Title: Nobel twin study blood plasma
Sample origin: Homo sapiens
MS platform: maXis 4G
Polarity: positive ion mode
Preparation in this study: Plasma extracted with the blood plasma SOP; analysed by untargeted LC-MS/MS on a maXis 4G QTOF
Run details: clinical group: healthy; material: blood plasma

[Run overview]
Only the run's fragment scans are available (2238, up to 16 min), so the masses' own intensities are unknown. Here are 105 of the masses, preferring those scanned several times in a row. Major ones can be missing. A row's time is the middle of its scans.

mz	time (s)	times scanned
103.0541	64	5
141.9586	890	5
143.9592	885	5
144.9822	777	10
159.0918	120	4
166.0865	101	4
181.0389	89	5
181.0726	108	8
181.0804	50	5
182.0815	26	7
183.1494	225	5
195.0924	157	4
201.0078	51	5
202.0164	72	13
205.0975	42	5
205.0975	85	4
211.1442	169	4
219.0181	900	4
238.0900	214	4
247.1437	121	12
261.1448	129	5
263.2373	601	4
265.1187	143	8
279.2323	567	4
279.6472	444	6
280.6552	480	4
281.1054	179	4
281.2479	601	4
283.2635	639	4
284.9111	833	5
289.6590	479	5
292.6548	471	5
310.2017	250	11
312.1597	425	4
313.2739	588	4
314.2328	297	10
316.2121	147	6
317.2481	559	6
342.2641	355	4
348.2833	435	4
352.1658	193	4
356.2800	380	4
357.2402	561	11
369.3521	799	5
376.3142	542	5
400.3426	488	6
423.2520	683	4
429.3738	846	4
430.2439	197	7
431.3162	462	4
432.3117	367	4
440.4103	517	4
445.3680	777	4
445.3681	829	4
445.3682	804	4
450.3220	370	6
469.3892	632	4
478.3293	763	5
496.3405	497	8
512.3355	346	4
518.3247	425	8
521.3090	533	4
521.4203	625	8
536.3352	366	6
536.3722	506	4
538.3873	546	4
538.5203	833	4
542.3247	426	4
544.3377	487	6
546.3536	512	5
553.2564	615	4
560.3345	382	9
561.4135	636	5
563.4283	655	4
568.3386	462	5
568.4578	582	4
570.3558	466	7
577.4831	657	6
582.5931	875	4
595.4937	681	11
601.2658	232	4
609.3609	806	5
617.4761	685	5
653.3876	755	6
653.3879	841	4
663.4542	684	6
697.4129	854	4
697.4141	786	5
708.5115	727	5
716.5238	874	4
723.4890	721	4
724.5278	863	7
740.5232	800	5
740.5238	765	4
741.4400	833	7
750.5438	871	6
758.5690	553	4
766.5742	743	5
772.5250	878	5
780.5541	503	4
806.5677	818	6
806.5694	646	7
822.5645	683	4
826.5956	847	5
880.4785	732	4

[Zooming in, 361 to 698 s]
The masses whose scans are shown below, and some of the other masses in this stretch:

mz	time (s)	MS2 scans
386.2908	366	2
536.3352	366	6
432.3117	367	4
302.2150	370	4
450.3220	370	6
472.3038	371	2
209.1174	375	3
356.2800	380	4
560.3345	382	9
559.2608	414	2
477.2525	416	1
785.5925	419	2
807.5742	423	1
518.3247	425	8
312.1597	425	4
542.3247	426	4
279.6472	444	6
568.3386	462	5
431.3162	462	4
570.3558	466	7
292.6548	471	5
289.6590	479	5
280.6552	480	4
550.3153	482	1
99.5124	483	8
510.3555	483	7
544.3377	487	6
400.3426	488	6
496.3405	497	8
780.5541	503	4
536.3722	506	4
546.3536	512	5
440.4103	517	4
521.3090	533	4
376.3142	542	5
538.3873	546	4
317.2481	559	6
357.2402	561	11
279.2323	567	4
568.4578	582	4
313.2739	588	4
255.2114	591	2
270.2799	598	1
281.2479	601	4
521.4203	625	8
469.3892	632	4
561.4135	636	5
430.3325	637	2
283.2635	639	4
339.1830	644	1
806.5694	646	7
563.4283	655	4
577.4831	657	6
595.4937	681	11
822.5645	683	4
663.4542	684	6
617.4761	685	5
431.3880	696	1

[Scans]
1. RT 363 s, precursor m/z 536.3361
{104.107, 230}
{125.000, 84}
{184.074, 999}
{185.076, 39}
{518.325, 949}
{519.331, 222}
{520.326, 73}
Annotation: Ion C26H51NO8P+, likely [M+H]+ of C26H50NO8P; structure open.
Peak assignments: 104.107 C5H14NO+ | 125.000 C2H6O4P+ | 184.074 C5H15NO4P+ | 518.325 C26H49NO7P+

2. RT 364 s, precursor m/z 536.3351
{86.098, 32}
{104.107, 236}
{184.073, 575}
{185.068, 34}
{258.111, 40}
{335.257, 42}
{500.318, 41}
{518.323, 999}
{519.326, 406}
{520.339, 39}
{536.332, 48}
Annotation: Best ion formula, uncertain: C26H51NO8P+.

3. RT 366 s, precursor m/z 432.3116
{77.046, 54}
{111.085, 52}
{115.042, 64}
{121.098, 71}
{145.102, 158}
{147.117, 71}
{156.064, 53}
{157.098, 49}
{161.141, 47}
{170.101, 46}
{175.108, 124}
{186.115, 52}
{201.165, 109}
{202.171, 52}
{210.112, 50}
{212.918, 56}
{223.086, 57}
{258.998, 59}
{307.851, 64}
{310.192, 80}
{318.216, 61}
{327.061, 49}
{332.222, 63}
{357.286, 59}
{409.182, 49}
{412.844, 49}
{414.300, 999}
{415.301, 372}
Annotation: Composition C26H42NO4+; not identified further.
Peak assignments: 145.102 C11H13+ | 147.117 C11H15+ | 201.165 C15H21+ | 210.112 C11H16NO3+ | 332.222 C20H30NO3+ | 414.300 C26H40NO3+

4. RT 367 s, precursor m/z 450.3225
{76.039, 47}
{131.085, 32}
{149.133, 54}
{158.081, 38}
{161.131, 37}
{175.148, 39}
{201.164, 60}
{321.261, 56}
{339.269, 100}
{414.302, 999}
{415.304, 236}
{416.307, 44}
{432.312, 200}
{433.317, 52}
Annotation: Putatively Glycoursodeoxycholic acid (C26H43NO5, [M+H]+): CC(CCC(=O)NCC(=O)O)C1CCC2C3C(O)CC4CC(O)CCC4(C)C3CCC12C.
Peak assignments: 158.081 C7H12NO3+ | 175.148 C13H19+ | 201.164 C15H21+ | 339.269 C24H35O+ | 414.302 C26H40NO3+ | 432.312 C26H42NO4+

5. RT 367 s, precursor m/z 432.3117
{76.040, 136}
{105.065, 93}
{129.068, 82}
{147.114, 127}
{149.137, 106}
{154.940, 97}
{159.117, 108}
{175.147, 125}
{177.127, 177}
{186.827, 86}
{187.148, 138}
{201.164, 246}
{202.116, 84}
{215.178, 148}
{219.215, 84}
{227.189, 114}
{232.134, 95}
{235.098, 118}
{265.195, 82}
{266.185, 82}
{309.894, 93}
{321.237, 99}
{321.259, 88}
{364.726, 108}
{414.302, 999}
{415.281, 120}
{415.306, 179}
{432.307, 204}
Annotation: Elutes with scan 4, and the two masses fit one molecule, C26H43NO5, as [M+H]+ there and [M+H-H2O]+ here. So this ion is probably C26H42NO4+.
Peak assignments: 76.040 C2H6NO2+ | 159.117 C12H15+ | 177.127 C12H17O+ | 187.148 C14H19+ | 201.164 C15H21+ | 232.134 C14H18NO2+ | 321.259 C24H33+ | 414.302 C26H40NO3+ | 432.307 C26H42NO4+ precursor

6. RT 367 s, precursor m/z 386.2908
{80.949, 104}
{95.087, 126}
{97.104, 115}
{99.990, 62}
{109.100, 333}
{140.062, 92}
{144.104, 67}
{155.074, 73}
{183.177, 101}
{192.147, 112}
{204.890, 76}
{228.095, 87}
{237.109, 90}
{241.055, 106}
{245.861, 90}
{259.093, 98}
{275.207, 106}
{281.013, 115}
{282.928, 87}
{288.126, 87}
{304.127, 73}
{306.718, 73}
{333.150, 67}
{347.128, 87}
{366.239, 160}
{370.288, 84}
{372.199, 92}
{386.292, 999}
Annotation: Best ion formula, uncertain: C21H40NO5+. A better scan would help confirm this.

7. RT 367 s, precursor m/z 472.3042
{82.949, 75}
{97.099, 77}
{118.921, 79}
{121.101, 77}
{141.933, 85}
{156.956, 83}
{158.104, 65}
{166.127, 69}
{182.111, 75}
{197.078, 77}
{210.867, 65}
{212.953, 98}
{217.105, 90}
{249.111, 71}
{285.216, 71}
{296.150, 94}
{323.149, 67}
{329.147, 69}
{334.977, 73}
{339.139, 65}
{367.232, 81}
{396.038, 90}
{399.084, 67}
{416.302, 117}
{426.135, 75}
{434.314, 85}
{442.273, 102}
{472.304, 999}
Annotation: Comes out with scan 4, and together they fit one molecule, C26H43NO5, as [M+H]+ there and [M+Na]+ here. The ion is then C26H43NNaO5+.

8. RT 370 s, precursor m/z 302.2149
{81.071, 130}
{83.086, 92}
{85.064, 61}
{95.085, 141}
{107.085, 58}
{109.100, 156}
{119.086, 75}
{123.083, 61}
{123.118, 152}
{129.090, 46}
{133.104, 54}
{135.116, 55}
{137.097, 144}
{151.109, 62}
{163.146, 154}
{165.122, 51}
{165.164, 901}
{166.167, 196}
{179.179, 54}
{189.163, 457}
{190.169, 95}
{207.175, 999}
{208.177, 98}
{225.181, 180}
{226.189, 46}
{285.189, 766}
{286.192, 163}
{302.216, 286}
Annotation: Composition C16H32NO2S+; not identified further.
Peak assignments: 81.071 C6H9+ | 83.086 C6H11+ | 95.085 C7H11+ | 107.085 C8H11+ | 109.100 C8H13+ | 119.086 C9H11+ | 135.116 C10H15+ | 137.097 C9H13O+ | 165.164 C12H21+ | 179.179 C13H23+ | 189.163 C14H21+ | 207.175 C14H23O+ | 285.189 C16H29O2S+ | 302.216 C16H32NO2S+ precursor

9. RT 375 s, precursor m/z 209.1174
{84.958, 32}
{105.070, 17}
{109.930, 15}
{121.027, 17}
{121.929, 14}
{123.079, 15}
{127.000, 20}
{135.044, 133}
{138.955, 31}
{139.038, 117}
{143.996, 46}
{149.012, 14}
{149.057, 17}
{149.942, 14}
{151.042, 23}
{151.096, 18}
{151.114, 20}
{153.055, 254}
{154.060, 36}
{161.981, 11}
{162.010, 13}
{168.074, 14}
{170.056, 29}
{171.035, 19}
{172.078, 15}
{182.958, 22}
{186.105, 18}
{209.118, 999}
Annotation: Composition C12H17O3+; not identified further.
Peak assignments: 105.070 C8H9+ | 135.044 C8H7O2+ | 153.055 C8H9O3+ | 209.118 C12H17O3+ precursor

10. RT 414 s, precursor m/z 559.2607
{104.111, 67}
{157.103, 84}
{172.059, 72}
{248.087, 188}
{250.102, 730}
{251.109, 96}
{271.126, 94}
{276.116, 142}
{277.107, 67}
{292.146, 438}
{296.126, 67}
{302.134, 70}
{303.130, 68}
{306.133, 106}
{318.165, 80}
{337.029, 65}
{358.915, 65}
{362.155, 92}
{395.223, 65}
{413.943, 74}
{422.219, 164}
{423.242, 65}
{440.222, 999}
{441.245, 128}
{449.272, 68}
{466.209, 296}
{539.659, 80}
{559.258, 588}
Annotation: Ion C33H36FN2O5+, likely [M+H]+ of C33H35FN2O5; structure open.
Peak assignments: 157.103 C9H14FO+ | 248.087 C17H11FN+ | 276.116 C16H17FO3+• | 277.107 C15H17O5+ | 292.146 C20H20O2+• | 302.134 C21H17FN+ | 303.130 C20H16FN2+ | 306.133 C16H20NO5+ | 318.165 C22H21FN+ | 422.219 C25H30N2O4+• | 440.222 C29H30NO3+ | 559.258 C33H36FN2O5+ precursor

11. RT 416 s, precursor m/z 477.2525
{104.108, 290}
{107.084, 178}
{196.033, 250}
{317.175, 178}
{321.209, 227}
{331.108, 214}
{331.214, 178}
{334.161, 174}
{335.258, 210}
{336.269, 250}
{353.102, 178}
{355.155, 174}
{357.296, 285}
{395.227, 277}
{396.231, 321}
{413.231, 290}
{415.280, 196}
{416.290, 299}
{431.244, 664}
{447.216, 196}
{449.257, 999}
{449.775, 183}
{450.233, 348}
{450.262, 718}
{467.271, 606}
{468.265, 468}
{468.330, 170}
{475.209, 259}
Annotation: Neutral losses: CO to 449.257. Low-mass fragments fit 104.108 C5H14NO+. Possible markers: 104.108 (choline). Formula: undetermined. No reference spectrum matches.

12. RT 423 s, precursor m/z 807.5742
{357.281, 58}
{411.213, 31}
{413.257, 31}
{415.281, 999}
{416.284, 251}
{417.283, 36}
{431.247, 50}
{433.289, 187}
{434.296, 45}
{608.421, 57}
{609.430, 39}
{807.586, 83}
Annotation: Composition C48H80NaO8+; not identified further. Likely class: Steroids and steroid derivatives.
Peak assignments: 415.281 C24H40NaO4+ | 433.289 C33H37+

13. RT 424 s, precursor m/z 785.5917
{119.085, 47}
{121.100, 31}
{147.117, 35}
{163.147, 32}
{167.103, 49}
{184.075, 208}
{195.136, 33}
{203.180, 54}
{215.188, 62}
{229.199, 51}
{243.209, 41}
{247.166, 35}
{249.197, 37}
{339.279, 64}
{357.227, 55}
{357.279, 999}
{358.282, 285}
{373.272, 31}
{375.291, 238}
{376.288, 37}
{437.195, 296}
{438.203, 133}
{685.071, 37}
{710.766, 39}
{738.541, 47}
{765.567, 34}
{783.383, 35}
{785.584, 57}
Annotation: Composition C48H81O8+; not identified further.
Peak assignments: 119.085 C9H11+ | 203.180 C15H23+ | 357.227 C19H33O6+ | 357.279 C24H37O2+ | 375.291 C24H39O3+

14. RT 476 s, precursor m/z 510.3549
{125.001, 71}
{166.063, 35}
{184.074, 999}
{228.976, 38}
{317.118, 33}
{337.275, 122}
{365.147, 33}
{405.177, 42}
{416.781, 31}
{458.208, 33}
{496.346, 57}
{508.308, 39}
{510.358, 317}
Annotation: Best ion formula, uncertain: C25H53NO7P+. Likely class: Glycerophospholipids.
Peak assignments: 184.074 C5H15NO4P+ | 510.358 C25H53NO7P+ precursor

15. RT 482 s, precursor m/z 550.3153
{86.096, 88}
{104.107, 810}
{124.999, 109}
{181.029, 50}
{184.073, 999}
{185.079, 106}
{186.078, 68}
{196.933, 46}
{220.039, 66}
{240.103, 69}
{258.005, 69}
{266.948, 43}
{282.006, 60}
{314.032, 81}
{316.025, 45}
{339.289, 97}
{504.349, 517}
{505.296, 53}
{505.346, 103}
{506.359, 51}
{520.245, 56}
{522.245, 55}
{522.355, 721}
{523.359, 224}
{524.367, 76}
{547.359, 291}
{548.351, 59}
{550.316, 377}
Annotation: Best ion formula, uncertain: C26H49NO9P+.

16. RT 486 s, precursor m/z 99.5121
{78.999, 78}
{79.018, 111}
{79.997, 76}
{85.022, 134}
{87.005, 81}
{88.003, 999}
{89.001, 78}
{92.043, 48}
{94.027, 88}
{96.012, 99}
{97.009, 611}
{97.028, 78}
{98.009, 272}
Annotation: Formula: undetermined. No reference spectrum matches.

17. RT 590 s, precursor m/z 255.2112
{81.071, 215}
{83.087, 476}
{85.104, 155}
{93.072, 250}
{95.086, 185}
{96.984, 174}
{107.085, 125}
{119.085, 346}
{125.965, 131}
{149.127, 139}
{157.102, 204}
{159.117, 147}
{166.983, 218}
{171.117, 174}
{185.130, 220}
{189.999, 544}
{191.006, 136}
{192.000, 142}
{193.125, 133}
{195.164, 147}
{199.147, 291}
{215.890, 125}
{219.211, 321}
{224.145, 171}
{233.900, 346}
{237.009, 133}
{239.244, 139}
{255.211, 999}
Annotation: Low-mass fragments fit 171.117 C13H15+, 159.117 C12H15+. Formula: undetermined. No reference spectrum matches.

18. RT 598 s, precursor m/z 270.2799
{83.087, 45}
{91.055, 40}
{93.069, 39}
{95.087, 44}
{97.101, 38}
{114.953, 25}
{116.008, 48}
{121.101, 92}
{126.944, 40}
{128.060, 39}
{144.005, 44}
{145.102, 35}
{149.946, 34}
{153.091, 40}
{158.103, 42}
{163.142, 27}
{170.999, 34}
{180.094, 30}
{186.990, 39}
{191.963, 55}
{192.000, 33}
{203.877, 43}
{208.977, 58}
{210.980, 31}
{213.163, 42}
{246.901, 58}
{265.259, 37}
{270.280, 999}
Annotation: Low-mass fragments fit 97.101 C7H13+. Formula: undetermined. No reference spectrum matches.

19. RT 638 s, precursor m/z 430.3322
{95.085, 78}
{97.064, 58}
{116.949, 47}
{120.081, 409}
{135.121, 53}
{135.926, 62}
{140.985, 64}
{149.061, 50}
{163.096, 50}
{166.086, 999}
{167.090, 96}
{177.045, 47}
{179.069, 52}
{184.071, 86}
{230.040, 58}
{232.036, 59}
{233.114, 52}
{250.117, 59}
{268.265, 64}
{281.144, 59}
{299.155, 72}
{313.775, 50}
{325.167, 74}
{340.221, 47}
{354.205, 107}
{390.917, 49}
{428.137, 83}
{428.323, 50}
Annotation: Composition C27H44NO3+; not identified further.
Peak assignments: 95.085 C7H11+ | 97.064 C6H9O+ | 120.081 C8H10N+ | 166.086 C9H12NO2+

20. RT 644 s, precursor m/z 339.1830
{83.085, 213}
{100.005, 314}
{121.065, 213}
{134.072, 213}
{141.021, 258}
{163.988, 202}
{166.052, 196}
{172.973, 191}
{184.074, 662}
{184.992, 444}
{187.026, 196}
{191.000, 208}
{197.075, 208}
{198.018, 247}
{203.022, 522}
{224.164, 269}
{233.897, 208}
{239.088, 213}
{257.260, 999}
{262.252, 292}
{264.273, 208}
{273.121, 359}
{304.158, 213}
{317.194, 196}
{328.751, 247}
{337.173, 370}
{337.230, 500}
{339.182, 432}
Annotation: Low-mass fragments fit 134.072 C7H8N3+, 121.065 C8H9O+, 83.085 C6H11+. Formula: undetermined. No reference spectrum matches.

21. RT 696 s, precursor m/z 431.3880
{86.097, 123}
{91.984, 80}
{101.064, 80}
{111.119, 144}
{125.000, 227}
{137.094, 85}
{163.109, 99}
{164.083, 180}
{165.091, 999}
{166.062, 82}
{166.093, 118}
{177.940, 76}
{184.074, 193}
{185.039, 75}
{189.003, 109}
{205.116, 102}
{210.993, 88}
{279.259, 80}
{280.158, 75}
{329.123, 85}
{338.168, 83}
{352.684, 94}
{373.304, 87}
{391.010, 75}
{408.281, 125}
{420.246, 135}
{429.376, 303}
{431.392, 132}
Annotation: Low-mass fragments fit 86.097 C5H12N+. Formula: undetermined. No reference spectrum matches.

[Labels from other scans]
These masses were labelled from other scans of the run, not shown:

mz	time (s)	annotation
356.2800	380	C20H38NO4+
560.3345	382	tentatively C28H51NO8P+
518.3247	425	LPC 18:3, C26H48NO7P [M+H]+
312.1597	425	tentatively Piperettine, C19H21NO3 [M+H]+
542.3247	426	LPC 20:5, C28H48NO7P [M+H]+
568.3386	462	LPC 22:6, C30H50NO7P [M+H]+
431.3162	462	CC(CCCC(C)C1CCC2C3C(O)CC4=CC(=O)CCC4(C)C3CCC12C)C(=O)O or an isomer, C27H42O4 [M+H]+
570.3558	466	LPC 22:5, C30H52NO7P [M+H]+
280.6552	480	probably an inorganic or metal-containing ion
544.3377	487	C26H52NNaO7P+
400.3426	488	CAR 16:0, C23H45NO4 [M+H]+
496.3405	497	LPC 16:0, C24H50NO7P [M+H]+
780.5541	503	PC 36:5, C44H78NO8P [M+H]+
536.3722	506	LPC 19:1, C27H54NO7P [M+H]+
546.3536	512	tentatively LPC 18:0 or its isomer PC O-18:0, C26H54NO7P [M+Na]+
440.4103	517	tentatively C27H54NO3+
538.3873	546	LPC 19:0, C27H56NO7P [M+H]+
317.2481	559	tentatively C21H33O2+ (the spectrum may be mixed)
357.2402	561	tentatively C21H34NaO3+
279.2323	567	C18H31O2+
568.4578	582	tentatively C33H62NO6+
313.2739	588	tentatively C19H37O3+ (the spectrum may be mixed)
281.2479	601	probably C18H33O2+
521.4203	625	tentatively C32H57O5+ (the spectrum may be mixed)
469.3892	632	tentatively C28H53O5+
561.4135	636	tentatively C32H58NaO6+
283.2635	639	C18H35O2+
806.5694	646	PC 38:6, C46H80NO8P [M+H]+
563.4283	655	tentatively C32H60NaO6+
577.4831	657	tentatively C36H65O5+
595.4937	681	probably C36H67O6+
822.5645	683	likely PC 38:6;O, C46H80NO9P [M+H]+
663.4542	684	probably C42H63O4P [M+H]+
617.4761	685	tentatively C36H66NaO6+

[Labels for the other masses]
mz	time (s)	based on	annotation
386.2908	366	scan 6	tentatively C21H40NO5+
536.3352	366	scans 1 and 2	probably C26H50NO8P [M+H]+
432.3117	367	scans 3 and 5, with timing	probably [M+H-H2O]+ of the molecule that gives 450.3220 (putatively Glycoursodeoxycholic acid)
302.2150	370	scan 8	C16H32NO2S+
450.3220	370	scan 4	putatively Glycoursodeoxycholic acid, C26H43NO5 [M+H]+
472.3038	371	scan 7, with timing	probably [M+Na]+ of the molecule that gives 450.3220 (putatively Glycoursodeoxycholic acid)
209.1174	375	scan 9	C12H17O3+
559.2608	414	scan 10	probably C33H35FN2O5 [M+H]+
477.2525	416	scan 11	no label
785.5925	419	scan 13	C48H81O8+
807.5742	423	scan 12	C48H80NaO8+
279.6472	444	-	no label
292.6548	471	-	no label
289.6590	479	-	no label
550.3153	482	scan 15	tentatively C26H49NO9P+
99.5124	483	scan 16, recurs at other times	no label (perhaps background, or a peak's tail)
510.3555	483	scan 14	tentatively C25H53NO7P+
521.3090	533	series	probably an ethoxylated polymer, one of a series 44.026 Da apart in neutral mass
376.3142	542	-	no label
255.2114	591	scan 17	no label
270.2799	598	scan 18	no label
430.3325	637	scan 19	C27H44NO3+
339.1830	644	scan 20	no label
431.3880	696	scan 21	no label

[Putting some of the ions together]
- At 370 s, 3 masses probably come from one molecule, putatively Glycoursodeoxycholic acid (C26H43NO5): 450.3220 [M+H]+, 472.3038 [M+Na]+ and 432.3117 [M+H-H2O]+.